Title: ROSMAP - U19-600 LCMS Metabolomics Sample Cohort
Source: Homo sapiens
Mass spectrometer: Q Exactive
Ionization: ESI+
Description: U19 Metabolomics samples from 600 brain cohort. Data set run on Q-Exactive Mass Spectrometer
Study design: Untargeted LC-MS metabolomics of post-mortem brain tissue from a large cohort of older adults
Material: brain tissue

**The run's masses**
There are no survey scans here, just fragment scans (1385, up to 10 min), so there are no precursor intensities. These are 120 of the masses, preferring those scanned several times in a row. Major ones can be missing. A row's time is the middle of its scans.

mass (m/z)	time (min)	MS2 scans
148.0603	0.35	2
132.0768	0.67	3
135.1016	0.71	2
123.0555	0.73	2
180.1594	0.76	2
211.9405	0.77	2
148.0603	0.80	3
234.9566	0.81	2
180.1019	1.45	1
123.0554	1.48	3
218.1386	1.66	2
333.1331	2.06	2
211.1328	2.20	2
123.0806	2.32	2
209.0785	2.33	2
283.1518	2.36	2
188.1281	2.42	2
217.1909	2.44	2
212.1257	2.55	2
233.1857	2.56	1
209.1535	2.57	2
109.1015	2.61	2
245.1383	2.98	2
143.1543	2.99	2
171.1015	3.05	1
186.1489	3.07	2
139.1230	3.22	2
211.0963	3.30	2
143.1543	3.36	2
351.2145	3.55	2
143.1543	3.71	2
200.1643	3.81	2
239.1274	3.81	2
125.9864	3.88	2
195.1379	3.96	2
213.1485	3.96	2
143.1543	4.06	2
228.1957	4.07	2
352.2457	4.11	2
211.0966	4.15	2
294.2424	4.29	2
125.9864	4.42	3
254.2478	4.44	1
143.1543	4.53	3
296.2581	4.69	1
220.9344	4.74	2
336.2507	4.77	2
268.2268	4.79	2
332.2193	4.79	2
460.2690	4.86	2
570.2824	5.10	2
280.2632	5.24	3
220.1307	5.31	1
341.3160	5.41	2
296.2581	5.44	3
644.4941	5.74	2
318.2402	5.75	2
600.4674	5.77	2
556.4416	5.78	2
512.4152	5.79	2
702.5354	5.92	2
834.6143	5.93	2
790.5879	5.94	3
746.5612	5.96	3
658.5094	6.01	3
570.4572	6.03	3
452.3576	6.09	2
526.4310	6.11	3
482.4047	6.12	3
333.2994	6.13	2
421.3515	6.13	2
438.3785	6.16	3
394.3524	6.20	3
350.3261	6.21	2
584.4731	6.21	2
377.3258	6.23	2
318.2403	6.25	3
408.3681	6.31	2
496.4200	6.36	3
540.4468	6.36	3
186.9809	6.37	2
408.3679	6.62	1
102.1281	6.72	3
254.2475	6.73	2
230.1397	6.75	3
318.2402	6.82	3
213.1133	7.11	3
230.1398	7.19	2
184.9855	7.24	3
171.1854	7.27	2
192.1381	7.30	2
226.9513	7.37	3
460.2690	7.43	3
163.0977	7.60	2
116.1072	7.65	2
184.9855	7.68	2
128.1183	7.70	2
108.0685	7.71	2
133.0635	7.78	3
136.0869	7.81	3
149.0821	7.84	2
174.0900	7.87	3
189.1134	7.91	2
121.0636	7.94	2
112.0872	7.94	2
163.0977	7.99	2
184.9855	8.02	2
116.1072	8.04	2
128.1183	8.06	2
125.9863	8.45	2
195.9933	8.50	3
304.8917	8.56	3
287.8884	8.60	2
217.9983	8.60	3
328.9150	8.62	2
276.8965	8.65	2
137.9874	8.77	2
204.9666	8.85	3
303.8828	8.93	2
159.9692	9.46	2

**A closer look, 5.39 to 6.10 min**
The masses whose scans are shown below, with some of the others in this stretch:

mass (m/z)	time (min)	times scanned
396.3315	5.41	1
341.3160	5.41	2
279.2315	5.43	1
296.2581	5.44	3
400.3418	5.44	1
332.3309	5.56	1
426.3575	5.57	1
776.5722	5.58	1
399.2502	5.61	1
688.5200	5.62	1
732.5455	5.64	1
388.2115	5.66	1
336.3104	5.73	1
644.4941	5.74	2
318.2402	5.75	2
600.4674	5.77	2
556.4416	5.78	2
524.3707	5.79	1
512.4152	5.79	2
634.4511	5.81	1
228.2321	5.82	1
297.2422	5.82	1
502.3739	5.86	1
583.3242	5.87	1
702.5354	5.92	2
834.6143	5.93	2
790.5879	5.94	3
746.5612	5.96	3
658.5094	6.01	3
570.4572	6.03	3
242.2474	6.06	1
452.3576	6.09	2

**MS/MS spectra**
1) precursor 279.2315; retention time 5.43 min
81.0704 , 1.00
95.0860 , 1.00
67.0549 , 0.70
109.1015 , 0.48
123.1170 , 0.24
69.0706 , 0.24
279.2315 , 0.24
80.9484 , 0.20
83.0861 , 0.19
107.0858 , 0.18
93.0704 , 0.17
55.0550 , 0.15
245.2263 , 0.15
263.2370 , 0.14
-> Composition C18H31O2+; not identified further. (p = 1.00). Class: Fatty Acyls.
Peak assignments:
- 55.0550 = C4H7+
- 67.0549 = C5H7+
- 69.0706 = C5H9+
- 81.0704 = C6H9+ loss of C12H22O2
- 83.0861 = C6H11+ loss of C12H20O2
- 93.0704 = C7H9+ loss of C11H22O2
- 95.0860 = C7H11+ loss of C11H20O2
- 107.0858 = C8H11+ loss of C10H20O2
- 109.1015 = C8H13+ loss of C10H18O2
- 123.1170 = C9H15+ loss of C9H16O2
- 279.2315 = C18H31O2+ precursor

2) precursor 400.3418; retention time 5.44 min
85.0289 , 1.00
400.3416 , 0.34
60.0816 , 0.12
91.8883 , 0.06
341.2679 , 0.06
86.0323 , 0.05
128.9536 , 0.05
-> Composition C23H46NO4+; not identified further. (p = 1.00). Class: Fatty Acyls.
Peak assignments:
- 60.0816 = C3H10N+
- 85.0289 = C4H5O2+
- 400.3416 = C23H46NO4+ precursor

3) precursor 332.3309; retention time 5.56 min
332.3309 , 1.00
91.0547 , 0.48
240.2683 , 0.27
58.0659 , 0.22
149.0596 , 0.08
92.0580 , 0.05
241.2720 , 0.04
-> Benzyl-dimethyl-tetradecylammonium, CCCCCCCCCCCCCC[N+](C)(C)Cc1ccccc1 or a close isomer (C23H42N, [M]+). (p = 0.96). Class: Benzene and substituted derivatives.
Peak assignments:
- 58.0659 = C3H8N+
- 91.0547 = C7H7+
- 240.2683 = C16H34N+ loss of C7H8
- 332.3309 = C23H42N+ precursor

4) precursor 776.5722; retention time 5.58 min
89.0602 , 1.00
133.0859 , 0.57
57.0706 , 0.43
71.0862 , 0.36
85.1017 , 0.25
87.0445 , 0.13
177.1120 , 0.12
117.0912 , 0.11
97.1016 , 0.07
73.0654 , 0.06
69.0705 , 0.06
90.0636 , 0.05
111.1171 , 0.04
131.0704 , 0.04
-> C38H82NO14+; most likely C38H78O14 as [M+NH4]+. No structure assigned. (p = 0.93). Class: Organooxygen compounds.
Peak assignments:
- 57.0706 = C4H9+
- 69.0705 = C5H9+
- 71.0862 = C5H11+
- 73.0654 = C4H9O+
- 85.1017 = C6H13+
- 87.0445 = C4H7O2+
- 89.0602 = C4H9O2+
- 97.1016 = C7H13+
- 111.1171 = C8H15+
- 117.0912 = C6H13O2+
- 131.0704 = C6H11O3+
- 133.0859 = C6H13O3+
- 177.1120 = C8H17O4+
Chance of each structure for C38H78O14 [M+NH4]+:
- CCCCCCCCCCCCOCCOCCOCCOCCOCCOCCOCCOCCOCCOCCOCCOCCOCCO (0.47)
- other (0.53)

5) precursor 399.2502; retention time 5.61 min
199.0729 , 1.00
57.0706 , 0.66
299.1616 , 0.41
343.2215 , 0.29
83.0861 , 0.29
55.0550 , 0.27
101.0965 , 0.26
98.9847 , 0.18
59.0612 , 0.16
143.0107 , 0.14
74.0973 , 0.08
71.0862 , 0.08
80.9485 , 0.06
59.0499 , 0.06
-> Best structure, with high confidence: Tri(butoxyethyl)phosphate, CCCCOCCOP(=O)(OCCOCCCC)OCCOCCCC (C18H39O7P, [M+H]+). (p = 0.93). Class: Organic phosphoric acids and derivatives.
Peak assignments:
- 55.0550 = C4H7+
- 57.0706 = C4H9+ (*CCCC)
- 59.0499 = C3H7O+
- 71.0862 = C5H11+
- 83.0861 = C6H11+
- 98.9847 = H4O4P+
- 101.0965 = C6H13O+ (*CCOCCCC)
- 143.0107 = C2H8O5P+
- 199.0729 = C6H16O5P+
- 299.1616 = C12H28O6P+ (*OP(=O)(OCCOCCCC)OCCOCCCC)
Chance of each structure for C18H39O7P [M+H]+:
- Tri(butoxyethyl)phosphate, CCCCOCCOP(=O)(OCCOCCCC)OCCOCCCC (0.93)
- other (0.07)

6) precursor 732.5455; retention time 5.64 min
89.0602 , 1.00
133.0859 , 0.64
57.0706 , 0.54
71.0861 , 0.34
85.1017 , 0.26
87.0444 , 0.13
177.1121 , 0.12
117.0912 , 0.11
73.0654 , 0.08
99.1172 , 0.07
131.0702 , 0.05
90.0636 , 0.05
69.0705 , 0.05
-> C36H78NO13+; most likely C36H74O13 as [M+NH4]+. No structure assigned. (p = 0.91). Class: Organooxygen compounds.
Peak assignments:
- 57.0706 = C4H9+
- 69.0705 = C5H9+
- 71.0861 = C5H11+
- 73.0654 = C4H9O+
- 85.1017 = C6H13+
- 87.0444 = C4H7O2+
- 89.0602 = C4H9O2+
- 99.1172 = C7H15+
- 117.0912 = C6H13O2+
- 131.0702 = C6H11O3+
- 133.0859 = C6H13O3+
- 177.1121 = C8H17O4+
Chance of each structure for C36H74O13 [M+NH4]+:
- CCCCCCCCCCCCOCCOCCOCCOCCOCCOCCOCCOCCOCCOCCOCCOCCO (0.46)
- other (0.54)

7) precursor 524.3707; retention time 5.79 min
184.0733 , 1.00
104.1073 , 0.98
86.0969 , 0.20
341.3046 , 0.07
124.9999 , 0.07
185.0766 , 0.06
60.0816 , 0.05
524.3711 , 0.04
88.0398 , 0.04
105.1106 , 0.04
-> LPC 18:0, C26H54NO7P, [M+H]+; lysophosphatidylcholine by its class-specific fragments. The spectrum gives chain length, not branching or attachment site.
Peak assignments:
- 60.0816 = C3H10N+
- 86.0969 = C5H12N+
- 88.0398 = C3H6NO2+
- 104.1073 = C5H14NO+
- 124.9999 = C2H6O4P+
- 184.0733 = C5H15NO4P+
- 341.3046 = C21H41O3+ loss of C5H14NO4P
- 524.3711 = C26H55NO7P+ precursor

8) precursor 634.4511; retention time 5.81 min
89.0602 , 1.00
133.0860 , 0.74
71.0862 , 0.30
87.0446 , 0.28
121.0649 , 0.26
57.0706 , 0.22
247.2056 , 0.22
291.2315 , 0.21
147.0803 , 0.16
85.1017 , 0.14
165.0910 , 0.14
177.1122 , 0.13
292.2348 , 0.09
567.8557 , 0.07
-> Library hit: Nonoxynol-9; C33H60O10; [M+NH4]+; CCCCCCCCCc1ccc(OCCOCCOCCOCCOCCOCCOCCOCCOCCO)cc1. Class: Benzenoids / Phenol ethers.
Peak assignments:
- 57.0706 = C4H9+ (*CCCC)
- 71.0862 = C5H11+ (*CCCCC)
- 85.1017 = C6H13+ (*CCCCCC)
- 87.0446 = C4H7O2+
- 89.0602 = C4H9O2+ (*CCOCCO)
- 121.0649 = C8H9O+
- 133.0860 = C6H13O3+ (*CCOCCOCCO)
- 147.0803 = C10H11O+
- 165.0910 = C10H13O2+
- 177.1122 = C8H17O4+ (*CCOCCOCCOCCO)
- 247.2056 = C17H27O+ (*CCOc1ccc(CCCCCCCCC)cc1)
- 291.2315 = C19H31O2+ (*CCOCCOc1ccc(CCCCCCCCC)cc1)

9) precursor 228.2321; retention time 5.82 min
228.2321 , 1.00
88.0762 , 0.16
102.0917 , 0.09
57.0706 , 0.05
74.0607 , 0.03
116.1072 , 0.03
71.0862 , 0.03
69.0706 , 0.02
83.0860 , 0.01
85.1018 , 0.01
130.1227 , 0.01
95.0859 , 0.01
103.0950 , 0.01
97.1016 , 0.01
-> Tetradecanamide, CCCCCCCCCCCCCC(N)=O or a close isomer (C14H29NO, [M+H]+). (p = 0.93). Class: Fatty Acyls.
Peak assignments:
- 57.0706 = C4H9+ loss of C10H21NO
- 69.0706 = C5H9+ loss of C9H21NO
- 71.0862 = C5H11+ loss of C9H19NO
- 74.0607 = C3H8NO+ loss of C11H22
- 83.0860 = C6H11+ loss of C8H19NO
- 85.1018 = C6H13+ loss of C8H17NO
- 88.0762 = C4H10NO+ loss of C10H20
- 95.0859 = C7H11+
- 97.1016 = C7H13+ loss of C7H17NO
- 102.0917 = C5H12NO+ loss of C9H18
- 116.1072 = C6H14NO+ loss of C8H16
- 130.1227 = C7H16NO+ loss of C7H14
- 228.2321 = C14H30NO+ precursor

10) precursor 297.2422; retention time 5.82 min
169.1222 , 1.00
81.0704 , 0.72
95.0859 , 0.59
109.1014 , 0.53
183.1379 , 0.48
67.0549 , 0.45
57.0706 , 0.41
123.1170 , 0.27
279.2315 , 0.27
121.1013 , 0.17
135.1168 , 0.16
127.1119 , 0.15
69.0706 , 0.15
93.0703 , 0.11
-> Composition C18H33O3+; not identified further. (p = 1.00).
Peak assignments:
- 57.0706 = C4H9+
- 67.0549 = C5H7+
- 69.0706 = C5H9+
- 81.0704 = C6H9+
- 93.0703 = C7H9+
- 95.0859 = C7H11+
- 109.1014 = C8H13+ loss of C10H20O3
- 121.1013 = C9H13+ loss of C9H20O3
- 123.1170 = C9H15+ loss of C9H18O3
- 127.1119 = C8H15O+ loss of C10H18O2
- 135.1168 = C10H15+ loss of C8H18O3
- 169.1222 = C10H17O2+ loss of C8H16O
- 183.1379 = C11H19O2+ loss of C7H14O
- 279.2315 = C18H31O2+ loss of H2O

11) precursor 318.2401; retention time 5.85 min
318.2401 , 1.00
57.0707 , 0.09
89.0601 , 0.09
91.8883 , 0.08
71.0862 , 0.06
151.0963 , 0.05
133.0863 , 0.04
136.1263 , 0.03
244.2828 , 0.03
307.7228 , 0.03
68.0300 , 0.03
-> Composition C18H33NNaO2+; not identified further. This ion alone may not settle the call. (p = 0.98).
Peak assignments:
- 57.0707 = C4H9+
- 71.0862 = C5H11+
- 318.2401 = C18H33NNaO2+ precursor

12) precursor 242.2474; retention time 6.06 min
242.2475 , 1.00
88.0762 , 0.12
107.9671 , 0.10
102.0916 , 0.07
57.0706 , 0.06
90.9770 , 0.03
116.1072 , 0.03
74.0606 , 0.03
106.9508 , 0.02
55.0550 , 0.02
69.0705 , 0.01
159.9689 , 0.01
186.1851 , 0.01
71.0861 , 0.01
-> C15H32NO+; most likely C15H31NO as [M+H]+. No structure assigned. (p = 0.97).
Peak assignments:
- 55.0550 = C4H7+ loss of C11H25NO
- 57.0706 = C4H9+ loss of C11H23NO
- 69.0705 = C5H9+ loss of C10H23NO
- 71.0861 = C5H11+ loss of C10H21NO
- 74.0606 = C3H8NO+ loss of C12H24
- 88.0762 = C4H10NO+ loss of C11H22
- 102.0916 = C5H12NO+ loss of C10H20
- 116.1072 = C6H14NO+ loss of C9H18
- 186.1851 = C11H24NO+ loss of C4H8
- 242.2475 = C15H32NO+ precursor
Chance of each structure for C15H31NO [M+H]+:
- Pentadecanamide, CCCCCCCCCCCCCCC(N)=O (0.34)
- other (0.66)

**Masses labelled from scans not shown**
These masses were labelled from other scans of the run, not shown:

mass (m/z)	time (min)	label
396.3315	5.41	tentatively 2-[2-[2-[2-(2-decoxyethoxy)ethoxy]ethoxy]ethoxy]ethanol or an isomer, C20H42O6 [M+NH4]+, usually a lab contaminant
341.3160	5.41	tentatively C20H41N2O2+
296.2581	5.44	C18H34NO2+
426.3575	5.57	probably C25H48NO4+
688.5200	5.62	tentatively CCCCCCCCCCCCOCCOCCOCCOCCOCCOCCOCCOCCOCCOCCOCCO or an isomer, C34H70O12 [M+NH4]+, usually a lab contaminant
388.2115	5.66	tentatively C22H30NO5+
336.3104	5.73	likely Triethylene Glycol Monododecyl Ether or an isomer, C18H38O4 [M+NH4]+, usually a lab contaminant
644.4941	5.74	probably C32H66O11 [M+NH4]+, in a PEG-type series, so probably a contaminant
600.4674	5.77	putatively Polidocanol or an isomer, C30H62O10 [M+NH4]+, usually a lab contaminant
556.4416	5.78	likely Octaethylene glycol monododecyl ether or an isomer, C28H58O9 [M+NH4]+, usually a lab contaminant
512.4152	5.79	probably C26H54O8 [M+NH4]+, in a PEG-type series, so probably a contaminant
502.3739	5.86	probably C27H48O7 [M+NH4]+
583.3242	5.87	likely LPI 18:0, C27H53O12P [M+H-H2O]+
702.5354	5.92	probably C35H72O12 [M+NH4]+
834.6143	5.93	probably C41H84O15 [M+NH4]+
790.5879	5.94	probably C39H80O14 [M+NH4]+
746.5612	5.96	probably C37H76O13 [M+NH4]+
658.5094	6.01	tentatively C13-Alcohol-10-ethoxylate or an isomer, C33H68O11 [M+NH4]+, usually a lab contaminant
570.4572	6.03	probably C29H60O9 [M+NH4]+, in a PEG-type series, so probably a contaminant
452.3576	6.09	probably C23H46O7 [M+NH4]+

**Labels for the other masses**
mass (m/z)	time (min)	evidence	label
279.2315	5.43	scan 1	C18H31O2+
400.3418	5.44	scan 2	C23H46NO4+
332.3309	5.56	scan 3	Benzyl-dimethyl-tetradecylammonium or an isomer, C23H42N [M]+, usually a lab contaminant
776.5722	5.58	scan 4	probably C38H78O14 [M+NH4]+, in a PEG-type series, so probably a contaminant
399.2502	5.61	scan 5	Tri(butoxyethyl)phosphate, C18H39O7P [M+H]+, usually a lab contaminant
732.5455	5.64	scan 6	probably C36H74O13 [M+NH4]+, in a PEG-type series, so probably a contaminant
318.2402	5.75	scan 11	probably C18H33NNaO2+
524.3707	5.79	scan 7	LPC 18:0, C26H54NO7P [M+H]+
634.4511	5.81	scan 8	putatively Nonoxynol-9, C33H60O10 [M+NH4]+, usually a lab contaminant
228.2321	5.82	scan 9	Tetradecanamide or an isomer, C14H29NO [M+H]+, usually a lab contaminant
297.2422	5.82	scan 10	C18H33O3+
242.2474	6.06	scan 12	probably C15H31NO [M+H]+